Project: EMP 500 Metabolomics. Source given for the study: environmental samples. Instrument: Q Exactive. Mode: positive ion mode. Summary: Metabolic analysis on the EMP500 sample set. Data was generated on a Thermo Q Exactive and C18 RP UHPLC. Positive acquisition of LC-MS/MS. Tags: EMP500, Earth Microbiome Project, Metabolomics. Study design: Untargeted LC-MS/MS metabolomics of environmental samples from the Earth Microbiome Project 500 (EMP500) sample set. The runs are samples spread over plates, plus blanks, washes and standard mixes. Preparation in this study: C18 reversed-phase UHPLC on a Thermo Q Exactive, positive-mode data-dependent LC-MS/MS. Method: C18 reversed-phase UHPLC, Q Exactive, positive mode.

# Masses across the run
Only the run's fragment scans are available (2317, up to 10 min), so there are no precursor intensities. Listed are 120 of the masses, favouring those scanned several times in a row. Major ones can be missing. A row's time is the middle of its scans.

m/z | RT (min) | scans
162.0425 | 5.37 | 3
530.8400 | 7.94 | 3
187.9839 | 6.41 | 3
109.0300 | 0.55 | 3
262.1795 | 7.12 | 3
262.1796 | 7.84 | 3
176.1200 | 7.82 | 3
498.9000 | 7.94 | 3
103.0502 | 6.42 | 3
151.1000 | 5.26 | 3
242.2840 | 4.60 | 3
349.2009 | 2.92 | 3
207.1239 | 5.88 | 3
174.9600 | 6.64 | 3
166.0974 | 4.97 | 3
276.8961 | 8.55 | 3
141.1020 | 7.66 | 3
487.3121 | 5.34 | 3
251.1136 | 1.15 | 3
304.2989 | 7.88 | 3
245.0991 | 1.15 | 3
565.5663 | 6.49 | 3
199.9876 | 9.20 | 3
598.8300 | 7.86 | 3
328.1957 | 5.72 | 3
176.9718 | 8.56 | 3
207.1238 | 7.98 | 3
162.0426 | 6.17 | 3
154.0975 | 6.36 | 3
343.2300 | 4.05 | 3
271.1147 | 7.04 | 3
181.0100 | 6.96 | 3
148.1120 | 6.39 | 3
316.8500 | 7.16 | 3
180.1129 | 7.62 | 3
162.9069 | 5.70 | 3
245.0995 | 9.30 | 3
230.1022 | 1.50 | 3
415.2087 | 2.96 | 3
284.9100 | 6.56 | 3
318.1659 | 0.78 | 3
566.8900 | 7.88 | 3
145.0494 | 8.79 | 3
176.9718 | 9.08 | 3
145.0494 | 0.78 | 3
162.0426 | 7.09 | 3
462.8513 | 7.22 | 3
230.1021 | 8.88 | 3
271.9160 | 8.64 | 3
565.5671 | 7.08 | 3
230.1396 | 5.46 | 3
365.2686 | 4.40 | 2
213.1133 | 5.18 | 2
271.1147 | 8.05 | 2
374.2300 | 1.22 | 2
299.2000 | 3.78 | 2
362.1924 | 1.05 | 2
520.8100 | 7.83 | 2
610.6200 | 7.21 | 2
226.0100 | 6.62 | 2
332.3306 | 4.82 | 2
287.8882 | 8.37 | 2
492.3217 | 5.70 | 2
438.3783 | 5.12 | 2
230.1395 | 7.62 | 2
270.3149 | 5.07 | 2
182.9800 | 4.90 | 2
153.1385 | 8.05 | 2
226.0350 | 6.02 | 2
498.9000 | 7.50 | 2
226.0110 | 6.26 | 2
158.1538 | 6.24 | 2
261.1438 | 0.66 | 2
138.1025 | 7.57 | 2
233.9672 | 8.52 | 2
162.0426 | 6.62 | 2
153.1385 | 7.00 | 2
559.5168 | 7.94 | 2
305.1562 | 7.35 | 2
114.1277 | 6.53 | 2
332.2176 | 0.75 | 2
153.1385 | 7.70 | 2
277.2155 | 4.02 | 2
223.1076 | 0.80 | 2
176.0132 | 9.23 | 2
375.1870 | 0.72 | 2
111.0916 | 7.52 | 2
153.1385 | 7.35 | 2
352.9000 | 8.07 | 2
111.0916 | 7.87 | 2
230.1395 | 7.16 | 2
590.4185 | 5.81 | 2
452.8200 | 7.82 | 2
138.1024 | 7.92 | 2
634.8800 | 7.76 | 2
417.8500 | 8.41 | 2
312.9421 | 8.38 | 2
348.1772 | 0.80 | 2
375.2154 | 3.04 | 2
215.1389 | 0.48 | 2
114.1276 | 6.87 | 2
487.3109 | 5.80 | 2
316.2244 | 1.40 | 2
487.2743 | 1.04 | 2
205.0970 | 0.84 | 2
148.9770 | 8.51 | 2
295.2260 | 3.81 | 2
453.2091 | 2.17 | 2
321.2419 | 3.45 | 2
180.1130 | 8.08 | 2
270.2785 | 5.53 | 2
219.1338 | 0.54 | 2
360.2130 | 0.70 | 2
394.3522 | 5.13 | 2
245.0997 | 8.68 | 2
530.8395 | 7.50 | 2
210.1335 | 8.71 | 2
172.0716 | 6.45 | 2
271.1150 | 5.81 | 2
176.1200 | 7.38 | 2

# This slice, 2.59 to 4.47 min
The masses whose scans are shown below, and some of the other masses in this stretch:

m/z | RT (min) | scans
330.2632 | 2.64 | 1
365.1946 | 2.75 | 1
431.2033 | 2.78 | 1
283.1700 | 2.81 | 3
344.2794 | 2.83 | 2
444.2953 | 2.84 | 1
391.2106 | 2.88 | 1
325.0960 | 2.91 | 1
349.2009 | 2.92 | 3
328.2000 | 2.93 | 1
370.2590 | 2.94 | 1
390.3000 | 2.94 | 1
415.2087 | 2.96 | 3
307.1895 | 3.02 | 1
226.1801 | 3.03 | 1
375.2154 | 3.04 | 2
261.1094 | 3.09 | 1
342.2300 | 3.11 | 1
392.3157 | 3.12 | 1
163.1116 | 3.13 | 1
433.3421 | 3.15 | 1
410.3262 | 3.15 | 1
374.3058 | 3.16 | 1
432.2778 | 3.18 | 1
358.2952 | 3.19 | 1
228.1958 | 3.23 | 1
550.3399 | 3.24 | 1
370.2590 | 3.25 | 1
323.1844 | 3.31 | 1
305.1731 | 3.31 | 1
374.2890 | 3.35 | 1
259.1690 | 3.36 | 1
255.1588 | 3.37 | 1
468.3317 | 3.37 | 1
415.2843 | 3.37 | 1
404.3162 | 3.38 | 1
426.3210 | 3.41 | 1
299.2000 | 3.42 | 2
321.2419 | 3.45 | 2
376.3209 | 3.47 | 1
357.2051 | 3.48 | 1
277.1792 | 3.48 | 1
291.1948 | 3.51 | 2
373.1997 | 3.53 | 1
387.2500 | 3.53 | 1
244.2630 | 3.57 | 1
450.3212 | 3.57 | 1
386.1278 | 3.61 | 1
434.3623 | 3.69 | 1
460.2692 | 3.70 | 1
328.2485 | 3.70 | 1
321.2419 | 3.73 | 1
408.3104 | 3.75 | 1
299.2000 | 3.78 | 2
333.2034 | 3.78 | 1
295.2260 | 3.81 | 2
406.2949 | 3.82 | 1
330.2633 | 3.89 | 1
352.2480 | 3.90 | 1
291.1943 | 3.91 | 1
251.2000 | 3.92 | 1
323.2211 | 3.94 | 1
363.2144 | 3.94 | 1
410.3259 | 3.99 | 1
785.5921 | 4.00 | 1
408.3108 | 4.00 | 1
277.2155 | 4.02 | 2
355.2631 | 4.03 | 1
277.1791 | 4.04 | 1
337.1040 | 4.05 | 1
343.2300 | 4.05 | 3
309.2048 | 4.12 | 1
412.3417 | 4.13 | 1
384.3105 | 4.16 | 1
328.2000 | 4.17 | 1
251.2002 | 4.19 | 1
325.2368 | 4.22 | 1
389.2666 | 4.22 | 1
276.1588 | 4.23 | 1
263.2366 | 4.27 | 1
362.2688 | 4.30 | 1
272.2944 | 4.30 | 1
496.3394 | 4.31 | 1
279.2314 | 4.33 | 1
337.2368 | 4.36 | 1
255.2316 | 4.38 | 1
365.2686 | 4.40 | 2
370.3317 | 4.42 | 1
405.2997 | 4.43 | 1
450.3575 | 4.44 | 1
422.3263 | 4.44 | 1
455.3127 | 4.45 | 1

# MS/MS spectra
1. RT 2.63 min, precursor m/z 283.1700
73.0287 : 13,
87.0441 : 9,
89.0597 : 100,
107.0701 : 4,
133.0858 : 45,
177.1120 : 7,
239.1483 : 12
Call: Low-mass fragments fit 133.0858 C6H13O3+, 89.0597 C4H9O2+, 87.0441 C4H7O2+, 73.0287 C3H5O2+. Possible markers: 133.0858 (polyethylene glycol unit), 89.0597 (polyethylene glycol unit).

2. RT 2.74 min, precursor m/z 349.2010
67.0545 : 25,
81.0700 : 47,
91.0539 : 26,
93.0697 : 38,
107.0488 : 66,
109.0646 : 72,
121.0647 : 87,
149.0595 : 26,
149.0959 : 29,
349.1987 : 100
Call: [M+H]+ of C20H28O5. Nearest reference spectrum 2(3H)-Furanone, 5-[4-[1-(acetyloxy)-4-oxo-5-[(2Z)-2-penten-1-yl]-2-cyclopenten-1-yl]butyl]dihydro-, CCC=CCC1C(=O)C=CC1(CCCCC1CCC(=O)O1)OC(C)=O; the fit is partial, so an isomer is as likely.
Assigned peaks: m/z 67.0545 C5H7+; m/z 81.0700 C6H9+; m/z 91.0539 C7H7+; m/z 93.0697 C7H9+; m/z 107.0488 C7H7O+; m/z 109.0646 C7H9O+; m/z 121.0647 C8H9O+; m/z 349.1987 C20H29O5+ (precursor)

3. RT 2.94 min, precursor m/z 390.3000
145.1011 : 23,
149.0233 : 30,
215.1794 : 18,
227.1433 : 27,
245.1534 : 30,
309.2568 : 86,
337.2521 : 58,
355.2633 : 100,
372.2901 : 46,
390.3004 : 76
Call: The ion is C24H40NO3+.
Assigned peaks: m/z 145.1011 C11H13+; m/z 149.0233 C8H5O3+; m/z 215.1794 C16H23+ loss of C8H17NO3; m/z 245.1534 C16H21O2+ loss of C8H19NO; m/z 309.2568 C23H33+; m/z 337.2521 C24H33O+ loss of 2 H2O + NH3; m/z 355.2633 C24H35O2+ loss of H2O + NH3; m/z 372.2901 C24H38NO2+ loss of H2O; m/z 390.3004 C24H40NO3+ (precursor)

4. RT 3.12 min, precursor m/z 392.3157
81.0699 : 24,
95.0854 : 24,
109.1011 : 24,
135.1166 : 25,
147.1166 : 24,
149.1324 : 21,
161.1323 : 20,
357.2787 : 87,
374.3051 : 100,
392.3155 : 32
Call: The ion is C24H42NO3+. Class: Steroids and steroid derivatives.
Assigned peaks: m/z 81.0699 C6H9+; m/z 95.0854 C7H11+; m/z 109.1011 C8H13+; m/z 135.1166 C10H15+; m/z 147.1166 C11H15+; m/z 149.1324 C11H17+; m/z 161.1323 C12H17+; m/z 357.2787 C24H37O2+ loss of H2O + NH3; m/z 374.3051 C24H40NO2+ loss of H2O; m/z 392.3155 C24H42NO3+ (precursor)

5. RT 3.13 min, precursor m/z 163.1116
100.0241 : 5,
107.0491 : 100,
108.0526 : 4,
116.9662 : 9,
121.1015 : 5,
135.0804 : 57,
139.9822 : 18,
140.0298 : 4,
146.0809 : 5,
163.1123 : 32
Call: The ion is C11H15O+.
Assigned peaks: m/z 107.0491 C7H7O+ loss of C4H8; m/z 121.1015 C9H13+ loss of C2H2O; m/z 135.0804 C9H11O+ loss of C2H4; m/z 163.1123 C11H15O+ (precursor)

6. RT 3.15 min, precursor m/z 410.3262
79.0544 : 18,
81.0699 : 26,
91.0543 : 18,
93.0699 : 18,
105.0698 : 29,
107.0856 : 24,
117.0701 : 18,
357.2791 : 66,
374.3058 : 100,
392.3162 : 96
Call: The ion is C24H44NO4+.
Assigned peaks: m/z 79.0544 C6H7+; m/z 81.0699 C6H9+; m/z 91.0543 C7H7+; m/z 93.0699 C7H9+; m/z 105.0698 C8H9+; m/z 107.0856 C8H11+; m/z 117.0701 C9H9+; m/z 357.2791 C24H37O2+ loss of 2 H2O + NH3; m/z 374.3058 C24H40NO2+ loss of 2 H2O; m/z 392.3162 C24H42NO3+ loss of H2O

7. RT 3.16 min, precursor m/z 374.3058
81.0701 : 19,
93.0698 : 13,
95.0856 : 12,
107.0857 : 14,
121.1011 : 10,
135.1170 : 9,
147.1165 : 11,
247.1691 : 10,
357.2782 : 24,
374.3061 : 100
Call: Ion C24H40NO2+, likely [M+H-H2O]+ of C24H41NO3; structure open. Class: Steroids and steroid derivatives. This scan alone may not settle the call.
Assigned peaks: m/z 81.0701 C6H9+; m/z 93.0698 C7H9+; m/z 95.0856 C7H11+; m/z 107.0857 C8H11+; m/z 121.1011 C9H13+; m/z 135.1170 C10H15+; m/z 147.1165 C11H15+; m/z 247.1691 C16H23O2+ loss of C8H17N; m/z 357.2782 C24H37O2+ loss of NH3; m/z 374.3061 C24H40NO2+ (precursor)
Ranked candidates for C24H41NO3 [M+H-H2O]+: 0.15 CC(CCC(=O)O)C1CCC2C3C(O)CC4CC(N)CCC4(C)C3CCC12C; 0.04 CC(CCC(=O)O)C1CCC2C3C(N)CC4CC(O)CCC4(C)C3CCC12C (in silico); 0.81 not listed

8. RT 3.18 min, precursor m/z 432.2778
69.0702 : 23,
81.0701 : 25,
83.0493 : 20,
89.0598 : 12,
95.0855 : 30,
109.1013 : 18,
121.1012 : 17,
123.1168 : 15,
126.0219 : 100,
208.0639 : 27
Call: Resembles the [M+H]+ spectrum of FA 18:2 amide of taurine (m/z 388.2516); the precursor differs by +C2H4O. Formula C22H41NO5S, [M+H]+. The scaffold is a hypothesis.
Assigned peaks: m/z 69.0702 C5H9+; m/z 81.0701 C6H9+; m/z 95.0855 C7H11+; m/z 109.1013 C8H13+; m/z 121.1012 C9H13+; m/z 123.1168 C9H15+; m/z 126.0219 C2H8NO3S+

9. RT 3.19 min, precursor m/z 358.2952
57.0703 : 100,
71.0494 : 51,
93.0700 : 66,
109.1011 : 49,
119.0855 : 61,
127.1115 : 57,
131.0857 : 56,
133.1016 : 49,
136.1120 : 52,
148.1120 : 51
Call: Best ion formula, uncertain: C20H40NO4+.
Assigned peaks: m/z 57.0703 C4H9+; m/z 71.0494 C4H7O+; m/z 93.0700 C7H9+; m/z 109.1011 C8H13+; m/z 119.0855 C9H11+; m/z 127.1115 C8H15O+; m/z 131.0857 C10H11+; m/z 133.1016 C10H13+; m/z 136.1120 C9H14N+; m/z 148.1120 C10H14N+

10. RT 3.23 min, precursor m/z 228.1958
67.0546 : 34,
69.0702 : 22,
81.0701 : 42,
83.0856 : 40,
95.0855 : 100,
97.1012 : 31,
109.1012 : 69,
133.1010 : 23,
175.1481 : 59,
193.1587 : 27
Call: The ion is C13H26NO2+. Class: Fatty Acyls.
Assigned peaks: m/z 67.0546 C5H7+ loss of C8H19NO2; m/z 69.0702 C5H9+ loss of C8H17NO2; m/z 81.0701 C6H9+ loss of C7H17NO2; m/z 83.0856 C6H11+ loss of C7H15NO2; m/z 95.0855 C7H11+ loss of C6H15NO2; m/z 97.1012 C7H13+ loss of C6H13NO2; m/z 109.1012 C8H13+ loss of C5H13NO2; m/z 133.1010 C10H13+; m/z 175.1481 C13H19+ loss of 2 H2O + NH3; m/z 193.1587 C13H21O+ loss of H2O + NH3

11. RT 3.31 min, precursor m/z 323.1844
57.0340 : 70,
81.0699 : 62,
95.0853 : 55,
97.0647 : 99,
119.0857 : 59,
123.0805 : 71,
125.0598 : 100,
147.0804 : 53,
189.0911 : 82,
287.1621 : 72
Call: The ion is C18H27O5+. This ion alone may not settle the call.
Assigned peaks: m/z 57.0340 C3H5O+; m/z 81.0699 C6H9+; m/z 95.0853 C7H11+; m/z 97.0647 C6H9O+; m/z 119.0857 C9H11+; m/z 123.0805 C8H11O+; m/z 125.0598 C7H9O2+ loss of C11H18O3; m/z 147.0804 C10H11O+ loss of C8H16O4; m/z 189.0911 C12H13O2+ loss of C6H14O3

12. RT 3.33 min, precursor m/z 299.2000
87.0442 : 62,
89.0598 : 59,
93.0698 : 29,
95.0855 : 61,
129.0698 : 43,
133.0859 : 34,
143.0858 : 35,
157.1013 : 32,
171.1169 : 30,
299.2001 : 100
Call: The ion is C20H27O2+.
Assigned peaks: m/z 87.0442 C4H7O2+; m/z 93.0698 C7H9+; m/z 95.0855 C7H11+; m/z 129.0698 C10H9+ loss of C10H18O2; m/z 143.0858 C11H11+ loss of C9H16O2; m/z 157.1013 C12H13+ loss of C8H14O2; m/z 171.1169 C13H15+ loss of C7H12O2; m/z 299.2001 C20H27O2+ (precursor)

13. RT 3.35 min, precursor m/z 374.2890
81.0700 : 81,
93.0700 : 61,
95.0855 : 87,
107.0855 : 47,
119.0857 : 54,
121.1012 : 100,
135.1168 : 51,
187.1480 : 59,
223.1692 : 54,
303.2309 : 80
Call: Ion C20H40NO5+, likely [M+NH4]+ of C20H36O5; structure open.
Assigned peaks: m/z 81.0700 C6H9+; m/z 93.0700 C7H9+; m/z 95.0855 C7H11+; m/z 107.0855 C8H11+; m/z 119.0857 C9H11+; m/z 121.1012 C9H13+; m/z 135.1168 C10H15+; m/z 187.1480 C14H19+; m/z 303.2309 C20H31O2+

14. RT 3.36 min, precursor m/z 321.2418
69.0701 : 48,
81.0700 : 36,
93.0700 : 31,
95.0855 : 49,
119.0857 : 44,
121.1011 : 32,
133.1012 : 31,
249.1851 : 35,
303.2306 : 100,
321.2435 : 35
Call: Ion C20H33O3+, likely [M+H]+ of C20H32O3; structure open.
Assigned peaks: m/z 69.0701 C5H9+; m/z 81.0700 C6H9+; m/z 93.0700 C7H9+; m/z 95.0855 C7H11+; m/z 119.0857 C9H11+; m/z 121.1011 C9H13+; m/z 133.1012 C10H13+ loss of C10H20O3; m/z 249.1851 C16H25O2+ loss of C4H8O; m/z 303.2306 C20H31O2+ loss of H2O; m/z 321.2435 C20H33O3+ (precursor)

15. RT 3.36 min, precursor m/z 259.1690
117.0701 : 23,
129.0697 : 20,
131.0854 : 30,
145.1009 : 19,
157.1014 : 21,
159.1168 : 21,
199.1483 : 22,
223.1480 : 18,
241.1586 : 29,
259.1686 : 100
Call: The ion is C17H23O2+.
Assigned peaks: m/z 117.0701 C9H9+ loss of C8H14O2; m/z 129.0697 C10H9+ loss of C7H14O2; m/z 131.0854 C10H11+ loss of C7H12O2; m/z 145.1009 C11H13+ loss of C6H10O2; m/z 157.1014 C12H13+ loss of C5H10O2; m/z 159.1168 C12H15+ loss of C5H8O2; m/z 199.1483 C15H19+ loss of C2H4O2; m/z 223.1480 C17H19+ loss of 2 H2O; m/z 241.1586 C17H21O+ loss of H2O; m/z 259.1686 C17H23O2+ (precursor)

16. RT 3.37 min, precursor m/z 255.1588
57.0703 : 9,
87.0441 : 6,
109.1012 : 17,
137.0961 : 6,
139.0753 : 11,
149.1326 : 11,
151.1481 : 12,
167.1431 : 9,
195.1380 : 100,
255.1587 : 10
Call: The ion is C14H23O4+.
Assigned peaks: m/z 57.0703 C4H9+ loss of C10H14O4; m/z 87.0441 C4H7O2+ loss of C10H16O2; m/z 109.1012 C8H13+ loss of C6H10O4; m/z 137.0961 C9H13O+ loss of C5H10O3; m/z 139.0753 C8H11O2+ loss of C6H12O2; m/z 149.1326 C11H17+ loss of C3H6O4; m/z 151.1481 C11H19+ loss of C3H4O4; m/z 167.1431 C11H19O+ loss of C3H4O3; m/z 195.1380 C12H19O2+ loss of C2H4O2; m/z 255.1587 C14H23O4+ (precursor)

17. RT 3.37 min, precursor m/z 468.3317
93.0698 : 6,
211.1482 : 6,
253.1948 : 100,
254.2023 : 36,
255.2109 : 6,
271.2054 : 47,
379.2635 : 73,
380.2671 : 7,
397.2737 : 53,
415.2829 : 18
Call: Ion C26H46NO6+, likely [M+NH4]+ of C26H42O6; structure open.
Assigned peaks: m/z 93.0698 C7H9+; m/z 211.1482 C16H19+; m/z 253.1948 C19H25+; m/z 254.2023 C19H26+•; m/z 255.2109 C19H27+; m/z 379.2635 C26H35O2+; m/z 397.2737 C26H37O3+; m/z 415.2829 C26H39O4+ loss of 2 H2O + NH3

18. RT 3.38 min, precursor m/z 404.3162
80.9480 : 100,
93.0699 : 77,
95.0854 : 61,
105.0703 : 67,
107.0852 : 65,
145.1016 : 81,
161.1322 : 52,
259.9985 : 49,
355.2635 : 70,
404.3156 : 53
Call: Best ion formula, uncertain: C25H42NO3+.
Assigned peaks: m/z 93.0699 C7H9+; m/z 95.0854 C7H11+; m/z 105.0703 C8H9+; m/z 107.0852 C8H11+; m/z 145.1016 C11H13+; m/z 161.1322 C12H17+; m/z 355.2635 C24H35O2+; m/z 404.3156 C25H42NO3+ (precursor)

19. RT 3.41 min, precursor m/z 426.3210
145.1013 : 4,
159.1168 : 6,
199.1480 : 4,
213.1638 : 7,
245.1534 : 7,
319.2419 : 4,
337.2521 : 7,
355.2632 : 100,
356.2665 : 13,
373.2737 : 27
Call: [M+NH4]+, C24H40O5, CC(CCC(=O)O)C1CCC2C3C(O)CC4CC(O)CCC4(C)C3CC(O)C12C, cholic acid [level 2].
Assigned peaks: m/z 145.1013 C11H13+; m/z 159.1168 C12H15+; m/z 199.1480 C15H19+; m/z 213.1638 C16H21+; m/z 337.2521 C24H33O+; m/z 355.2632 C24H35O2+; m/z 373.2737 C24H37O3+ loss of 2 H2O + NH3

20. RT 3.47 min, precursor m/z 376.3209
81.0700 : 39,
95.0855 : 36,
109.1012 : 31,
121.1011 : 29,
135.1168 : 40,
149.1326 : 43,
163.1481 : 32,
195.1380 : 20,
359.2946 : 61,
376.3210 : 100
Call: The ion is C24H42NO2+. Class: Steroids and steroid derivatives.
Assigned peaks: m/z 81.0700 C6H9+; m/z 95.0855 C7H11+; m/z 109.1012 C8H13+; m/z 121.1011 C9H13+; m/z 135.1168 C10H15+; m/z 149.1326 C11H17+; m/z 163.1481 C12H19+; m/z 195.1380 C12H19O2+ loss of C12H23N; m/z 359.2946 C24H39O2+ loss of NH3; m/z 376.3210 C24H42NO2+ (precursor)

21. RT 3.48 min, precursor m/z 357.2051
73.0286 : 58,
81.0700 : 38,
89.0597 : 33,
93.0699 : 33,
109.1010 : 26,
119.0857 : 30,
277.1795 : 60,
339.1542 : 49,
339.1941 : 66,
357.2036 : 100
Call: Neutral losses: H2O to 339.1941. Low-mass fragments fit 119.0857 C9H11+, 109.1010 C8H13+, 93.0699 C7H9+, 89.0597 C4H9O2+, 81.0700 C6H9+, 73.0286 C3H5O2+. Possible markers: 89.0597 (polyethylene glycol unit). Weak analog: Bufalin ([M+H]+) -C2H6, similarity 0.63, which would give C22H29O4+.

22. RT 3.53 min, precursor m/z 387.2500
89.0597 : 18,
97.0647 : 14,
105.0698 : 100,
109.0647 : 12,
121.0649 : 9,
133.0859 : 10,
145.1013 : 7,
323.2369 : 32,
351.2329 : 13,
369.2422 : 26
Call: The ion is C22H36NaO4+. This ion alone may not settle the call.
Assigned peaks: m/z 97.0647 C6H9O+; m/z 105.0698 C8H9+; m/z 109.0647 C7H9O+; m/z 121.0649 C8H9O+; m/z 145.1013 C11H13+

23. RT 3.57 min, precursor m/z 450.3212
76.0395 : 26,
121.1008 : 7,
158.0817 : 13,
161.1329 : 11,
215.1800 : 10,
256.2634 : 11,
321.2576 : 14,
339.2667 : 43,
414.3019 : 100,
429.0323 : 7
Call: Glycoursodeoxycholic acid, CC(CCC(=O)NCC(=O)O)C1CCC2C3C(O)CC4CC(O)CCC4(C)C3CCC12C or a close isomer (C26H43NO5, [M+H]+). Class: Steroids and steroid derivatives.
Assigned peaks: m/z 76.0395 C2H6NO2+; m/z 121.1008 C9H13+; m/z 158.0817 C7H12NO3+; m/z 161.1329 C12H17+; m/z 215.1800 C16H23+; m/z 256.2634 C16H34NO+ loss of C10H10O4; m/z 321.2576 C24H33+; m/z 414.3019 C26H40NO3+ loss of 2 H2O

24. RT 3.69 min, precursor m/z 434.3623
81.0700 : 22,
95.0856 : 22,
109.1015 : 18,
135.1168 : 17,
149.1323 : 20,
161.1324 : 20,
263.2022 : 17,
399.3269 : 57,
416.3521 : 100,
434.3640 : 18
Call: The ion is C27H48NO3+.
Assigned peaks: m/z 81.0700 C6H9+; m/z 95.0856 C7H11+; m/z 109.1015 C8H13+; m/z 135.1168 C10H15+; m/z 149.1323 C11H17+; m/z 161.1324 C12H17+; m/z 399.3269 C27H43O2+ loss of H2O + NH3; m/z 416.3521 C27H46NO2+ loss of H2O; m/z 434.3640 C27H48NO3+ (precursor)

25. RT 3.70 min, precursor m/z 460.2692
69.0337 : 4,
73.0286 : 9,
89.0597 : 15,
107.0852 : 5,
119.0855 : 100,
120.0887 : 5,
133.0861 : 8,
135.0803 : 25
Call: Best ion formula, uncertain: C26H38NO6+. This ion alone may not settle the call.
Assigned peaks: m/z 69.0337 C4H5O+; m/z 73.0286 C3H5O2+; m/z 107.0852 C8H11+; m/z 119.0855 C9H11+; m/z 135.0803 C9H11O+

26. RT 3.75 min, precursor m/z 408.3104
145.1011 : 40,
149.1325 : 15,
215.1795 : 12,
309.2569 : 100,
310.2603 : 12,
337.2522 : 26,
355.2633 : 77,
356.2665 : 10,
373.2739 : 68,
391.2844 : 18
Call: Tentative: 12-Ketolithocholic acid (C24H38O4, [M+NH4]+), CC(CCC(=O)O)C1CCC2C3CCC4CC(O)CCC4(C)C3CC(=O)C12C, or a close isomer.
Assigned peaks: m/z 145.1011 C11H13+; m/z 149.1325 C11H17+; m/z 215.1795 C16H23+ loss of C8H19NO4; m/z 309.2569 C23H33+; m/z 337.2522 C24H33O+; m/z 355.2633 C24H35O2+ loss of 2 H2O + NH3; m/z 373.2739 C24H37O3+ loss of H2O + NH3; m/z 391.2844 C24H39O4+ loss of NH3

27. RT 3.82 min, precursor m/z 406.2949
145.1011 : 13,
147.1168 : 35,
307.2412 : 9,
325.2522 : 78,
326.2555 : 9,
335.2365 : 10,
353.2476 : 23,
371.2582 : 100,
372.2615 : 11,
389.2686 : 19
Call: The ion is C24H40NO4+. Class: Steroids and steroid derivatives.
Assigned peaks: m/z 145.1011 C11H13+; m/z 147.1168 C11H15+; m/z 307.2412 C23H31+; m/z 325.2522 C23H33O+; m/z 335.2365 C24H31O+; m/z 353.2476 C24H33O2+ loss of 2 H2O + NH3; m/z 371.2582 C24H35O3+ loss of H2O + NH3; m/z 389.2686 C24H37O4+ loss of NH3

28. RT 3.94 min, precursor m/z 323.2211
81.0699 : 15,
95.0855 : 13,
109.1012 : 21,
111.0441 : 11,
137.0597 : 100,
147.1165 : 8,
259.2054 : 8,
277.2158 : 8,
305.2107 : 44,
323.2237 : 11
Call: Level 3: related to the [M+H]+ ion of 5-(1,2,4a,5-tetramethyl-7-oxo-3,4,8,8a-tetrahydro-2H-naphthalen-1-yl)-3-methylpentanoic acid, CC1=CC(=O)CC2C1(C)CCC(C)C2(C)CCC(C)CC(=O)O, with +O -CH2 (+1.9793 Da). Likely C19H30O4, observed as [M+H]+. The link is tentative.
Assigned peaks: m/z 81.0699 C6H9+; m/z 95.0855 C7H11+; m/z 109.1012 C8H13+; m/z 111.0441 C6H7O2+; m/z 137.0597 C8H9O2+ loss of C11H22O2; m/z 147.1165 C11H15+ loss of C8H16O4; m/z 259.2054 C18H27O+ loss of CH2O2 + H2O; m/z 305.2107 C19H29O3+ loss of H2O; m/z 323.2237 C19H31O4+ (precursor)

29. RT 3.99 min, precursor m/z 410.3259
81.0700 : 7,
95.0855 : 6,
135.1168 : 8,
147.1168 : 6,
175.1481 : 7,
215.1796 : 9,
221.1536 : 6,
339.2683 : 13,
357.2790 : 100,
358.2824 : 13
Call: ChenoDeoxyCholic acid, CC(CCC(=O)O)C1CCC2C3C(O)CC4CC(O)CCC4(C)C3CCC12C or a close isomer (C24H40O4, [M+NH4]+).
Assigned peaks: m/z 81.0700 C6H9+; m/z 95.0855 C7H11+; m/z 135.1168 C10H15+; m/z 147.1168 C11H15+; m/z 175.1481 C13H19+; m/z 215.1796 C16H23+; m/z 221.1536 C14H21O2+ loss of C10H23NO2; m/z 339.2683 C24H35O+; m/z 357.2790 C24H37O2+ loss of 2 H2O + NH3

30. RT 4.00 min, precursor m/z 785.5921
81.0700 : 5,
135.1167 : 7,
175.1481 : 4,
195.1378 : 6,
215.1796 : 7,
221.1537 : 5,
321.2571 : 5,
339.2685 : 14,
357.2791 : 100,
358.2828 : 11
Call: Appears at about the same time as scan 29, and the two masses fit one molecule, C24H40O4, as [M+NH4]+ there and [2M+H]+ here. That would make the ion C48H81O8+.
Assigned peaks: m/z 81.0700 C6H9+; m/z 135.1167 C10H15+; m/z 175.1481 C13H19+; m/z 195.1378 C12H19O2+; m/z 215.1796 C16H23+; m/z 221.1537 C14H21O2+; m/z 321.2571 C24H33+; m/z 339.2685 C24H35O+; m/z 357.2791 C24H37O2+

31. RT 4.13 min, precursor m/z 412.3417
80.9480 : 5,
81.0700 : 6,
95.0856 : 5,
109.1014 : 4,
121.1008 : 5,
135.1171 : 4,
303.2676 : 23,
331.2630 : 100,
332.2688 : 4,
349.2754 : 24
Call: Ion C24H46NO4+, likely [M+NH4]+ of C24H42O4; structure open.
Assigned peaks: m/z 81.0700 C6H9+; m/z 95.0856 C7H11+; m/z 109.1014 C8H13+; m/z 121.1008 C9H13+; m/z 303.2676 C21H35O+; m/z 331.2630 C22H35O2+

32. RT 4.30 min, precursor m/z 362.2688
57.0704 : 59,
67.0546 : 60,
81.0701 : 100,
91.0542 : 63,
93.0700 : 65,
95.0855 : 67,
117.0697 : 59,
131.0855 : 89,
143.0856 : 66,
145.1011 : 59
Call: The ion is C22H36NO3+.
Assigned peaks: m/z 57.0704 C4H9+; m/z 67.0546 C5H7+; m/z 81.0701 C6H9+; m/z 91.0542 C7H7+; m/z 93.0700 C7H9+; m/z 95.0855 C7H11+; m/z 117.0697 C9H9+; m/z 131.0855 C10H11+; m/z 143.0856 C11H11+; m/z 145.1011 C11H13+

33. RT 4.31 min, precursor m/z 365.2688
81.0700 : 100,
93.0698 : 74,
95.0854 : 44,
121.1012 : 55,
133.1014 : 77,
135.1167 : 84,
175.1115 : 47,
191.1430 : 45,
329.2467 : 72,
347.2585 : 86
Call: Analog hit: FA 18:2;O3 | [M+H-H2O]+ | delta +54.0470 | +C4H6. Ion formula C22H37O4+. The scaffold is a hypothesis.
Assigned peaks: m/z 81.0700 C6H9+; m/z 93.0698 C7H9+; m/z 95.0854 C7H11+; m/z 121.1012 C9H13+; m/z 133.1014 C10H13+; m/z 135.1167 C10H15+; m/z 191.1430 C13H19O+ loss of C9H18O3; m/z 329.2467 C22H33O2+ loss of 2 H2O; m/z 347.2585 C22H35O3+ loss of H2O

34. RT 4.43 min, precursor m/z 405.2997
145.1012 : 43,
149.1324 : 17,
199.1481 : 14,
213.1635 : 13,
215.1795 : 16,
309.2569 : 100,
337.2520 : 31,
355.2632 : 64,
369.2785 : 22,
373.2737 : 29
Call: Level 2: methyl (3alpha)-3-hydroxy-12-oxocholan-24-oate | C25H40O4 | [M+H]+ | CC(CCC(=O)OC)C1CCC2C3CCC4CC(O)CCC4(C)C3CC(=O)C12C.
Assigned peaks: m/z 145.1012 C11H13+; m/z 149.1324 C11H17+; m/z 199.1481 C15H19+; m/z 213.1635 C16H21+ loss of C9H20O4; m/z 215.1795 C16H23+ loss of C9H18O4; m/z 309.2569 C23H33+; m/z 337.2520 C24H33O+; m/z 355.2632 C24H35O2+; m/z 369.2785 C25H37O2+ loss of 2 H2O; m/z 373.2737 C24H37O3+ loss of CH4O

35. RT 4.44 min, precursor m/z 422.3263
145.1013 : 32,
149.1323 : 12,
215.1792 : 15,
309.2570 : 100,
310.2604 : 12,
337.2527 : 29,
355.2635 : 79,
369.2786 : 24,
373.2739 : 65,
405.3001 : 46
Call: Comes out with scan 34, and together they fit one molecule, C25H40O4, as [M+H]+ there and [M+NH4]+ here. The ion is then C25H44NO4+.
Assigned peaks: m/z 145.1013 C11H13+; m/z 149.1323 C11H17+; m/z 215.1792 C16H23+; m/z 309.2570 C23H33+; m/z 337.2527 C24H33O+; m/z 355.2635 C24H35O2+; m/z 369.2786 C25H37O2+ loss of 2 H2O + NH3; m/z 373.2739 C24H37O3+; m/z 405.3001 C25H41O4+ loss of NH3

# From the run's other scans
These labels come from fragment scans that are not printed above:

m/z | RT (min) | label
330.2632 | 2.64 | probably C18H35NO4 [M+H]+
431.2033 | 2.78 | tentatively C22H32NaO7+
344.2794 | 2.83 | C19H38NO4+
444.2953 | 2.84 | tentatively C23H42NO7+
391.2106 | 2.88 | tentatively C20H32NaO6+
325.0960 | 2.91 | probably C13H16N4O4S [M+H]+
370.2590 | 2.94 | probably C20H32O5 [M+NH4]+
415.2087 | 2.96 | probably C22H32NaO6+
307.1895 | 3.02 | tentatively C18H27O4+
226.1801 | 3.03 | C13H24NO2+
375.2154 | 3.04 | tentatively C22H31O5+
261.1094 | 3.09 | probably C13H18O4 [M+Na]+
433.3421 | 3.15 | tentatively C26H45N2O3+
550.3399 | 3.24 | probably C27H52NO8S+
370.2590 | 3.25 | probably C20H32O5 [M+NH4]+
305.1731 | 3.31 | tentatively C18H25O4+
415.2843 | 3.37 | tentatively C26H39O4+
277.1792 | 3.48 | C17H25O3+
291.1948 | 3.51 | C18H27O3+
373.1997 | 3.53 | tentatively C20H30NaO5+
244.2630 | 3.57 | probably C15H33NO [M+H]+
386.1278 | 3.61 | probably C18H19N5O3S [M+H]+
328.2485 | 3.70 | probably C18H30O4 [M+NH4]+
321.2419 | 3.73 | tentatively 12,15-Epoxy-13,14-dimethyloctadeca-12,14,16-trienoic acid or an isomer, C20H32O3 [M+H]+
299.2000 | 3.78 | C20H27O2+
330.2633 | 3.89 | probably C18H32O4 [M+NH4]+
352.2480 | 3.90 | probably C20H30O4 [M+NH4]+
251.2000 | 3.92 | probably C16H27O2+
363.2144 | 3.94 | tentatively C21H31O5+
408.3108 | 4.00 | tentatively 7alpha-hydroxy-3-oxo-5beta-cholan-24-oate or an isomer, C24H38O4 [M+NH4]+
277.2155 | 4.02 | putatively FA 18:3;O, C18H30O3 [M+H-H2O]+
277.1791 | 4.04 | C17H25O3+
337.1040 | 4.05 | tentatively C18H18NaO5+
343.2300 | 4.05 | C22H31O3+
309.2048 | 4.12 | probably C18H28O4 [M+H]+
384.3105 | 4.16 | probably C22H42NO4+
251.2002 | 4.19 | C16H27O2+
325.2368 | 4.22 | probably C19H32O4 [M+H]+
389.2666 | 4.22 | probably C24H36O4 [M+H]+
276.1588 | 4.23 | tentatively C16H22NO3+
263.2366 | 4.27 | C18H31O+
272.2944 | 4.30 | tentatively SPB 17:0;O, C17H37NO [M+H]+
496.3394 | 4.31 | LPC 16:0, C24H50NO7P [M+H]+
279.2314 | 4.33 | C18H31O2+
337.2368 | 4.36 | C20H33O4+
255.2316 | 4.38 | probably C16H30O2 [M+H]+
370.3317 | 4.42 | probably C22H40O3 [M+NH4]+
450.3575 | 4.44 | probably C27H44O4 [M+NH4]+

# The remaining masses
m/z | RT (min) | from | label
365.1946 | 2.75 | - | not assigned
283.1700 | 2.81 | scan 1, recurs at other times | not assigned (perhaps background, or a peak's tail)
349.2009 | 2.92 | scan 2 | tentatively 2(3H)-Furanone, 5-[4-[1-(acetyloxy)-4-oxo-5-[(2Z)-2-penten-1-yl]-2-cyclopenten-1-yl]butyl]dihydro- or an isomer, C20H28O5 [M+H]+
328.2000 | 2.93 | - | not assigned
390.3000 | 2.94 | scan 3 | C24H40NO3+
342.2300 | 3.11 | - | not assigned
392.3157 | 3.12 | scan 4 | C24H42NO3+
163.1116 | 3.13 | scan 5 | C11H15O+
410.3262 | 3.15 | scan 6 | C24H44NO4+
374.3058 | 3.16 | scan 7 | probably C24H41NO3 [M+H-H2O]+
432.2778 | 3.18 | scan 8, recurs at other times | probably C22H41NO5S [M+H]+ (perhaps background, or a peak's tail)
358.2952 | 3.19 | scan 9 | tentatively C20H40NO4+
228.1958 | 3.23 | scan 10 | C13H26NO2+
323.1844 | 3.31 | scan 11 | probably C18H27O5+
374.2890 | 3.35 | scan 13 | probably C20H36O5 [M+NH4]+
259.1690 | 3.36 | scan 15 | C17H23O2+
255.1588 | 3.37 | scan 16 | C14H23O4+
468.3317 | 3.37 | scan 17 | probably C26H42O6 [M+NH4]+
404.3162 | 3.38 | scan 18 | tentatively C25H42NO3+
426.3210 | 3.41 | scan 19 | putatively cholic acid, C24H40O5 [M+NH4]+
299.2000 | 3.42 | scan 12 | C20H27O2+
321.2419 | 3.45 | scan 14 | probably C20H32O3 [M+H]+
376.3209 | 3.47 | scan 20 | C24H42NO2+
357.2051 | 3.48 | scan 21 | not assigned
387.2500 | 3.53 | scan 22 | probably C22H36NaO4+
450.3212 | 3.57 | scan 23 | Glycoursodeoxycholic acid or an isomer, C26H43NO5 [M+H]+
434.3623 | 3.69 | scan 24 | C27H48NO3+
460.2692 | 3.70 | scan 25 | tentatively C26H38NO6+
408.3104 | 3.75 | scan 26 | tentatively 12-Ketolithocholic acid or an isomer, C24H38O4 [M+NH4]+
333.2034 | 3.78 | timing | probably [M+Na]+ of the molecule that gives 328.2485 (C18H30O4)
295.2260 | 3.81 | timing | probably [M+H-H2O]+ of the molecule that gives 330.2633 (C18H32O4)
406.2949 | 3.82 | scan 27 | C24H40NO4+
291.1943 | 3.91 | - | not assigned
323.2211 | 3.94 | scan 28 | probably C19H30O4 [M+H]+
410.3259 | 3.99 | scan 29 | ChenoDeoxyCholic acid or an isomer, C24H40O4 [M+NH4]+
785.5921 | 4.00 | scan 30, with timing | probably [2M+H]+ of the molecule that gives 410.3259 (ChenoDeoxyCholic acid or an isomer)
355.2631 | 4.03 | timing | probably [M+H-2H2O]+ of the molecule that gives 408.3108 (tentatively 7alpha-hydroxy-3-oxo-5beta-cholan-24-oate or an isomer)
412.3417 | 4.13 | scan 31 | probably C24H42O4 [M+NH4]+
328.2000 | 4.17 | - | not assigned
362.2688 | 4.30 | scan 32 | C22H36NO3+
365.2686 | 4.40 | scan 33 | C22H37O4+
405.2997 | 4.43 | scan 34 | putatively methyl (3alpha)-3-hydroxy-12-oxocholan-24-oate, C25H40O4 [M+H]+
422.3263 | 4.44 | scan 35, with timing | probably [M+NH4]+ of the molecule that gives 405.2997 (C25H40O4)
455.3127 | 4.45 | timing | probably [M+Na]+ of the molecule that gives 450.3575 (C27H44O4)

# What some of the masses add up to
- At 3.70 min, 2 masses probably come from one molecule, C18H30O4: 328.2485 [M+NH4]+ and 333.2034 [M+Na]+.
- At 3.89 min, 2 masses probably come from one molecule, C18H32O4: 330.2633 [M+NH4]+ and 295.2260 [M+H-H2O]+.
- At 3.99 min, 2 masses probably come from one molecule, ChenoDeoxyCholic acid or an isomer (C24H40O4): 410.3259 [M+NH4]+ and 785.5921 [2M+H]+.
- At 4.00 min, 2 masses probably come from one molecule, tentatively 7alpha-hydroxy-3-oxo-5beta-cholan-24-oate or an isomer (C24H38O4): 408.3108 [M+NH4]+ and 355.2631 [M+H-2H2O]+.
- At 4.43 min, 2 masses probably come from one molecule, putatively methyl (3alpha)-3-hydroxy-12-oxocholan-24-oate (C25H40O4): 405.2997 [M+H]+ and 422.3263 [M+NH4]+.
- At 4.44 min, 2 masses probably come from one molecule, C27H44O4: 450.3575 [M+NH4]+ and 455.3127 [M+Na]+.